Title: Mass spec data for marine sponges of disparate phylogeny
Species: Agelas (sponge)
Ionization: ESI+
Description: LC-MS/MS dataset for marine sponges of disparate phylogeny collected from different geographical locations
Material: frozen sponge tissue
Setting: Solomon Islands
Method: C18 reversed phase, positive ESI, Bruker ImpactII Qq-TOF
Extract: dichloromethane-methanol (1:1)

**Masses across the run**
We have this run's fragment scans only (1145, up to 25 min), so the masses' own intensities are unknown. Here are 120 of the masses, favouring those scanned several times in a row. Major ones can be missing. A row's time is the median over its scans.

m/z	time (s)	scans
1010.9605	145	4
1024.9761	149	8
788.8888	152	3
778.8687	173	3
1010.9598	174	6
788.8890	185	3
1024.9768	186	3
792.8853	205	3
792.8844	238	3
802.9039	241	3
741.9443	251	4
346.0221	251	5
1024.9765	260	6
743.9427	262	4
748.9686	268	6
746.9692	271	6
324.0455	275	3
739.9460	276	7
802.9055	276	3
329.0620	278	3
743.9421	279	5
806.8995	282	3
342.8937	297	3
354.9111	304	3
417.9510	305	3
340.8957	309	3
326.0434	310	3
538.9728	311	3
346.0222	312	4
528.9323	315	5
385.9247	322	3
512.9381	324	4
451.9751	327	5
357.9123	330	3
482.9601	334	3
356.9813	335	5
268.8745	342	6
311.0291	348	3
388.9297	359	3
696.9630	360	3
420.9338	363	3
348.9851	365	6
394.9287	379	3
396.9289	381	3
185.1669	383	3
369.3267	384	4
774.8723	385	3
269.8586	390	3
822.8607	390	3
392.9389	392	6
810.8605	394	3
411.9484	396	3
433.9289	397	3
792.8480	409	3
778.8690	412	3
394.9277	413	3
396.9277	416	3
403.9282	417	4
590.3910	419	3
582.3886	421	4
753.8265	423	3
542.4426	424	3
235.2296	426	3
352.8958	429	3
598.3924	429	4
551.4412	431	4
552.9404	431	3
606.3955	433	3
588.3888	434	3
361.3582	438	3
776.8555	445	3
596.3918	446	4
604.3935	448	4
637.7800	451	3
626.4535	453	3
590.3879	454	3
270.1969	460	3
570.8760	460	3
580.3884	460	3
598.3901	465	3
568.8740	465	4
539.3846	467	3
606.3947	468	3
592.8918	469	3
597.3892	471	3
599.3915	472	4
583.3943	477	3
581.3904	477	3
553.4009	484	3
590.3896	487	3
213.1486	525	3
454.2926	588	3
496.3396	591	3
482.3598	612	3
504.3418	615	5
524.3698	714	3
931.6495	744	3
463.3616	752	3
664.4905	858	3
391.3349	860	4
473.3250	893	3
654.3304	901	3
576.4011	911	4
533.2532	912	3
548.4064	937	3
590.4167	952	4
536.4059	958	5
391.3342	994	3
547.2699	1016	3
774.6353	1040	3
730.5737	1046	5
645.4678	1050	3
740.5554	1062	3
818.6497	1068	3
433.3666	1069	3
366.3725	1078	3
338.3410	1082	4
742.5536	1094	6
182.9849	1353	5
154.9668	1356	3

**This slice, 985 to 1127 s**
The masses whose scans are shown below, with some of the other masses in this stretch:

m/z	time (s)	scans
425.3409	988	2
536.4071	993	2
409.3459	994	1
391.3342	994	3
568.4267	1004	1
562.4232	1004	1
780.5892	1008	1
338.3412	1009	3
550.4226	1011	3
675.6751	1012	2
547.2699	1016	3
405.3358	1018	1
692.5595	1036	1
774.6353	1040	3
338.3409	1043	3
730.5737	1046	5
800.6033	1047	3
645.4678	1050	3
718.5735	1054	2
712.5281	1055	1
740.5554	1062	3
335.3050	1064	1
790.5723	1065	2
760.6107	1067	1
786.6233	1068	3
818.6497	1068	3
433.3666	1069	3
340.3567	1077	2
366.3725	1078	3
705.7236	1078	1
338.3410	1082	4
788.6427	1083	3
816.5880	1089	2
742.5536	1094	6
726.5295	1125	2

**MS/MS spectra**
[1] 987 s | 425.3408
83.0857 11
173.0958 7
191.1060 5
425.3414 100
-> Composition C29H45O2+; not identified further. Confidence 0.99. Class: Steroids and steroid derivatives.
Annotated peaks: 83.0857 C6H11+; 173.0958 C12H13O+; 191.1060 C12H15O2+; 425.3414 C29H45O2+ precursor
Candidates for C29H44O2 [M+H]+, with the chance of each: CCC(C=CC(C)C1CCC2C3=C(CCC21C)C1(C)CCC(O)CC1=CC3=O)C(C)C (41%); stigmasta-4,22-diene-3,6-dione, CCC(C=CC(C)C1CCC2C3CC(=O)C4=CC(=O)CCC4(C)C3CCC12C)C(C)C (4%); other (55%)

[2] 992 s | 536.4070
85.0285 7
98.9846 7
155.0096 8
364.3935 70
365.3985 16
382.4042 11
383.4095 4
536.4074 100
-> Tentatively the lipid LPE O-23:1 (C28H58NO6P, [M+H]+). Confidence 0.74.
Annotated peaks: 85.0285 C4H5O2+; 98.9846 H4O4P+; 155.0096 C3H8O5P+; 364.3935 C25H50N+; 382.4042 C25H52NO+; 536.4074 C28H59NO6P+ precursor

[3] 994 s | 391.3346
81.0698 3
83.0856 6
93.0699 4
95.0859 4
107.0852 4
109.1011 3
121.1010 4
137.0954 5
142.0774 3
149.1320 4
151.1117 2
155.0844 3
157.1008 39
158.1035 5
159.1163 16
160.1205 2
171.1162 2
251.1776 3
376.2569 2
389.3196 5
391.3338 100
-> Composition C29H43+; not identified further. Another ion of the same compound would help confirm this. Confidence 0.97.
Annotated peaks: 81.0698 C6H9+; 83.0856 C6H11+; 93.0699 C7H9+; 95.0859 C7H11+; 107.0852 C8H11+; 109.1011 C8H13+; 121.1010 C9H13+; 149.1320 C11H17+; 155.0844 C12H11+; 157.1008 C12H13+; 159.1163 C12H15+; 171.1162 C13H15+; 391.3338 C29H43+ precursor

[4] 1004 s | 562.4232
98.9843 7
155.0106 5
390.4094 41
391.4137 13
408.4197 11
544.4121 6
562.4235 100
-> Tentatively the lipid LPE O-25:2 (C30H60NO6P, [M+H]+). Confidence 0.79.
Annotated peaks: 98.9843 H4O4P+; 155.0106 C3H8O5P+; 390.4094 C27H52N+; 408.4197 C27H54NO+; 544.4121 C30H59NO5P+ (H2O lost); 562.4235 C30H61NO6P+ precursor

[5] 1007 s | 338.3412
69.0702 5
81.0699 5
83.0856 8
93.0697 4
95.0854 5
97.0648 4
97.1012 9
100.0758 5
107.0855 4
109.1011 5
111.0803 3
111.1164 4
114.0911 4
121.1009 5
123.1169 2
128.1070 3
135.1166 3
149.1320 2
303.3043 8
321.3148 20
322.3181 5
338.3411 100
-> Composition C22H44NO+; not identified further. Confidence 1.00. Class: Fatty Acyls.
Annotated peaks: 69.0702 C5H9+; 81.0699 C6H9+; 83.0856 C6H11+; 93.0697 C7H9+; 95.0854 C7H11+; 97.0648 C6H9O+; 97.1012 C7H13+; 100.0758 C5H10NO+; 107.0855 C8H11+; 109.1011 C8H13+; 111.0803 C7H11O+; 111.1164 C8H15+; 114.0911 C6H12NO+; 121.1009 C9H13+; 123.1169 C9H15+; 128.1070 C7H14NO+; 135.1166 C10H15+; 149.1320 C11H17+; 303.3043 C22H39+ (H2O + NH3 lost); 321.3148 C22H41O+ (NH3 lost); 338.3411 C22H44NO+ precursor

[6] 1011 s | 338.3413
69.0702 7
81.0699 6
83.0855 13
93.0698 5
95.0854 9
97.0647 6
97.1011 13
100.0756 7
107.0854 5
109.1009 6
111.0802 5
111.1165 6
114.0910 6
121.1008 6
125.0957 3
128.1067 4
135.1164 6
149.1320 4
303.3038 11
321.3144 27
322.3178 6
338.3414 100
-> Composition C22H44NO+; not identified further. Confidence 1.00. Class: Fatty Acyls.
Annotated peaks: 69.0702 C5H9+; 81.0699 C6H9+; 83.0855 C6H11+; 93.0698 C7H9+; 95.0854 C7H11+; 97.0647 C6H9O+; 97.1011 C7H13+; 100.0756 C5H10NO+; 107.0854 C8H11+; 109.1009 C8H13+; 111.0802 C7H11O+; 111.1165 C8H15+; 114.0910 C6H12NO+; 121.1008 C9H13+; 125.0957 C8H13O+; 128.1067 C7H14NO+; 135.1164 C10H15+; 149.1320 C11H17+; 303.3038 C22H39+ (H2O + NH3 lost); 321.3144 C22H41O+ (NH3 lost); 338.3414 C22H44NO+ precursor

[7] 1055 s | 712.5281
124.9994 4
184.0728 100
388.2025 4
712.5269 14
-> C40H75NO7P+; most likely C40H74NO7P as [M+H]+. No structure assigned. Confidence 0.84. Class: Glycerophospholipids.
Annotated peaks: 184.0728 C5H15NO4P+; 712.5269 C40H75NO7P+ precursor

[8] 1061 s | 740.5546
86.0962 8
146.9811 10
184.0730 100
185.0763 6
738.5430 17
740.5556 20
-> Likely the lipid PC O-34:4 (C42H78NO7P, [M+H]+). Confidence 0.86.
Annotated peaks: 86.0962 C5H12N+; 184.0730 C5H15NO4P+; 740.5556 C42H79NO7P+ precursor

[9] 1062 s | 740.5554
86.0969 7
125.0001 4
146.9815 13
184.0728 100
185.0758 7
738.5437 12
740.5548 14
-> Likely the lipid PC O-34:4 (C42H78NO7P, [M+H]+). Confidence 0.86.
Annotated peaks: 86.0969 C5H12N+; 184.0728 C5H15NO4P+; 740.5548 C42H79NO7P+ precursor

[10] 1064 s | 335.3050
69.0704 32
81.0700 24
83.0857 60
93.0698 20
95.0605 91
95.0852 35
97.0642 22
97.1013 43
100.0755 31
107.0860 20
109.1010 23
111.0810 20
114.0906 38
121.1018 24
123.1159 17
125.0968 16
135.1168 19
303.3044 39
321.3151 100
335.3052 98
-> By mass alone: 135.1168 C10H15+, 123.1159 C9H15+, 111.0810 C7H11O+, 109.1010 C8H13+, 107.0860 C8H11+, 100.0755 C5H10NO+, 97.1013 C7H13+, 95.0852 C7H11+, 95.0605 C5H7N2+, 93.0698 C7H9+, 83.0857 C6H11+, 81.0700 C6H9+, 69.0704 C5H9+.

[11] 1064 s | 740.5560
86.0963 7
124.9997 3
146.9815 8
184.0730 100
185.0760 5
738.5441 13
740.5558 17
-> Likely the lipid PC O-34:4 (C42H78NO7P, [M+H]+). Confidence 0.87.
Annotated peaks: 86.0963 C5H12N+; 184.0730 C5H15NO4P+; 740.5558 C42H79NO7P+ precursor

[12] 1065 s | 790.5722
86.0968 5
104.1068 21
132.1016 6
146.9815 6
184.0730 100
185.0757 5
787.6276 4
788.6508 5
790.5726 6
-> Likely the lipid PC O-38:7 (C46H80NO7P, [M+H]+). Confidence 0.89.
Annotated peaks: 86.0968 C5H12N+; 104.1068 C5H14NO+; 132.1016 C6H14NO2+; 184.0730 C5H15NO4P+; 790.5726 C46H81NO7P+ precursor

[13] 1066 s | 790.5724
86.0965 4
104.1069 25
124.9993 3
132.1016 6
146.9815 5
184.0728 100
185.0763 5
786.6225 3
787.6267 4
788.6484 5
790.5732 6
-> Likely the lipid PC O-38:7 (C46H80NO7P, [M+H]+). Confidence 0.88.
Annotated peaks: 86.0965 C5H12N+; 104.1069 C5H14NO+; 132.1016 C6H14NO2+; 184.0728 C5H15NO4P+; 790.5732 C46H81NO7P+ precursor

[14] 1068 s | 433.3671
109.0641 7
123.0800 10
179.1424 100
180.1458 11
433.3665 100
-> Tentative composition C28H49O3+. Confidence 0.61.
Annotated peaks: 109.0641 C7H9O+; 123.0800 C8H11O+; 179.1424 C12H19O+; 433.3665 C28H49O3+ precursor
Candidates for C28H48O3 [M+H]+, with the chance of each: CCCCCc1oc(CCCCCCCC=CCCCCCCCC(=O)O)c(C)c1C (in silico) (12%); other (88%)

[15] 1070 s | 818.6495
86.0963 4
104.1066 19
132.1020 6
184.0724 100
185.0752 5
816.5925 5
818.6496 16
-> By mass alone: 132.1020 C6H14NO2+, 104.1066 C5H14NO+.

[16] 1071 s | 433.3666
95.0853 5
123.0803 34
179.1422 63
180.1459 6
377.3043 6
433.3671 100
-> Tentative composition C28H49O3+. Confidence 0.61.
Annotated peaks: 95.0853 C7H11+; 123.0803 C8H11O+; 179.1422 C12H19O+; 377.3043 C24H41O3+ (C4H8 lost); 433.3671 C28H49O3+ precursor

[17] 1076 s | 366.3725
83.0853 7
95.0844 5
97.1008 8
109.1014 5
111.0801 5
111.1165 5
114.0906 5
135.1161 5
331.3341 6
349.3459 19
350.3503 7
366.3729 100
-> Tentatively the lipid FA 24:1 amide (C24H47NO, [M+H]+). Confidence 0.54.
Annotated peaks: 83.0853 C6H11+; 95.0844 C7H11+; 97.1008 C7H13+; 109.1014 C8H13+; 111.0801 C7H11O+; 111.1165 C8H15+; 114.0906 C6H12NO+; 135.1161 C10H15+; 331.3341 C24H43+ (H2O + NH3 lost); 349.3459 C24H45O+ (NH3 lost); 366.3729 C24H48NO+ precursor

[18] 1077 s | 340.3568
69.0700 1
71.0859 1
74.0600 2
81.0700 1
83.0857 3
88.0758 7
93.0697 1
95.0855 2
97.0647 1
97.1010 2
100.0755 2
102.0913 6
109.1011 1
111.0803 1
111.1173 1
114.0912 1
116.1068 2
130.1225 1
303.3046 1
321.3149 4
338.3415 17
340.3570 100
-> C22H46NO+; most likely C22H45NO as [M+H]+. No structure assigned. Confidence 0.89.
Annotated peaks: 69.0700 C5H9+; 71.0859 C5H11+; 74.0600 C3H8NO+; 81.0700 C6H9+; 83.0857 C6H11+; 88.0758 C4H10NO+; 93.0697 C7H9+; 95.0855 C7H11+; 97.0647 C6H9O+; 97.1010 C7H13+; 100.0755 C5H10NO+; 102.0913 C5H12NO+; 109.1011 C8H13+; 111.0803 C7H11O+; 111.1173 C8H15+; 114.0912 C6H12NO+; 116.1068 C6H14NO+; 130.1225 C7H16NO+; 340.3570 C22H46NO+ precursor
Candidates for C22H45NO [M+H]+, with the chance of each: Docosanamide, CCCCCCCCCCCCCCCCCCCCCC(N)=O (7%); 4-octadecylmorpholine, CCCCCCCCCCCCCCCCCCN1CCOCC1 (7%); other (86%)

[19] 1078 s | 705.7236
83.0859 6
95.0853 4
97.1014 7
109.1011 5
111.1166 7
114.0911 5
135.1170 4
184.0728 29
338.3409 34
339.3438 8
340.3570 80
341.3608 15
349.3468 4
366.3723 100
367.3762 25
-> By mass alone: 114.0911 C6H12NO+, 111.1166 C8H15+, 97.1014 C7H13+, 83.0859 C6H11+. Tentative formulas, best first: C46H93N2O2+ 0.13.

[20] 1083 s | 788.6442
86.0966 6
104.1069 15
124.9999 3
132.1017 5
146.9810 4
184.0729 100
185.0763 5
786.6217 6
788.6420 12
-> By mass alone: 104.1069 C5H14NO+, 86.0966 C5H12N+.

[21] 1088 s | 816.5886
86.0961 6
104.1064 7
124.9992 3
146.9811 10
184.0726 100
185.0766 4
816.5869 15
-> Tentative composition C46H84NNaO7P+. Confidence 0.57. Class: Glycerophospholipids.
Annotated peaks: 86.0961 C5H12N+; 104.1064 C5H14NO+; 146.9811 C2H5NaO4P+; 816.5869 C46H84NNaO7P+ precursor

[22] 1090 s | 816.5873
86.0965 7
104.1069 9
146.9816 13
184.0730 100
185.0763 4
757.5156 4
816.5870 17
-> Tentative composition C46H84NNaO7P+. Confidence 0.57. Class: Glycerophospholipids.
Annotated peaks: 86.0965 C5H12N+; 104.1069 C5H14NO+; 146.9816 C2H5NaO4P+; 816.5870 C46H84NNaO7P+ precursor

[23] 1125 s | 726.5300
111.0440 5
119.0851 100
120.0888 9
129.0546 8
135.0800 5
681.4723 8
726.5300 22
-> By mass alone: 129.0546 C6H9O3+, 119.0851 C9H11+, 111.0440 C6H7O2+.

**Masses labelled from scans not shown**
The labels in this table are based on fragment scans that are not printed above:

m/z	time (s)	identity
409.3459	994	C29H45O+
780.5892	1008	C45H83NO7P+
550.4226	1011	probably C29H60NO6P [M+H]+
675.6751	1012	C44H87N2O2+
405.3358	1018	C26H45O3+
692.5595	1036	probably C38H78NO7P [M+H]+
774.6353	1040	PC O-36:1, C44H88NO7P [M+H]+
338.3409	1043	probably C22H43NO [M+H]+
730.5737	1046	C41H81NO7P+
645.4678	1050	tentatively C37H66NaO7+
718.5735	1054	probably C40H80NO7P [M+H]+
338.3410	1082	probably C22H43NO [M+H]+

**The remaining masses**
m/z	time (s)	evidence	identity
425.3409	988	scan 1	C29H45O2+
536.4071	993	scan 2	tentatively LPE O-23:1, C28H58NO6P [M+H]+
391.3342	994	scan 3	probably C29H43+
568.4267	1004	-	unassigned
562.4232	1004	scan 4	tentatively LPE O-25:2, C30H60NO6P [M+H]+
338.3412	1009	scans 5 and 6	C22H44NO+
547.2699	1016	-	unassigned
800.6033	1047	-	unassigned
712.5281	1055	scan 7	probably C40H74NO7P [M+H]+
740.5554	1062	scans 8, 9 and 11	likely PC O-34:4, C42H78NO7P [M+H]+
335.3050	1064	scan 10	unassigned
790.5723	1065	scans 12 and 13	likely PC O-38:7, C46H80NO7P [M+H]+
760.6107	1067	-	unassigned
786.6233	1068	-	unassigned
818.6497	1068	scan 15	unassigned
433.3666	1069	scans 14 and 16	tentatively C28H49O3+
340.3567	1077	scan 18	probably C22H45NO [M+H]+
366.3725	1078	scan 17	tentatively FA 24:1 amide, C24H47NO [M+H]+, usually a lab contaminant
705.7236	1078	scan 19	unassigned
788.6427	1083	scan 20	unassigned
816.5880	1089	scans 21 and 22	tentatively C46H84NNaO7P+
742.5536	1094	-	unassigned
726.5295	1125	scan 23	unassigned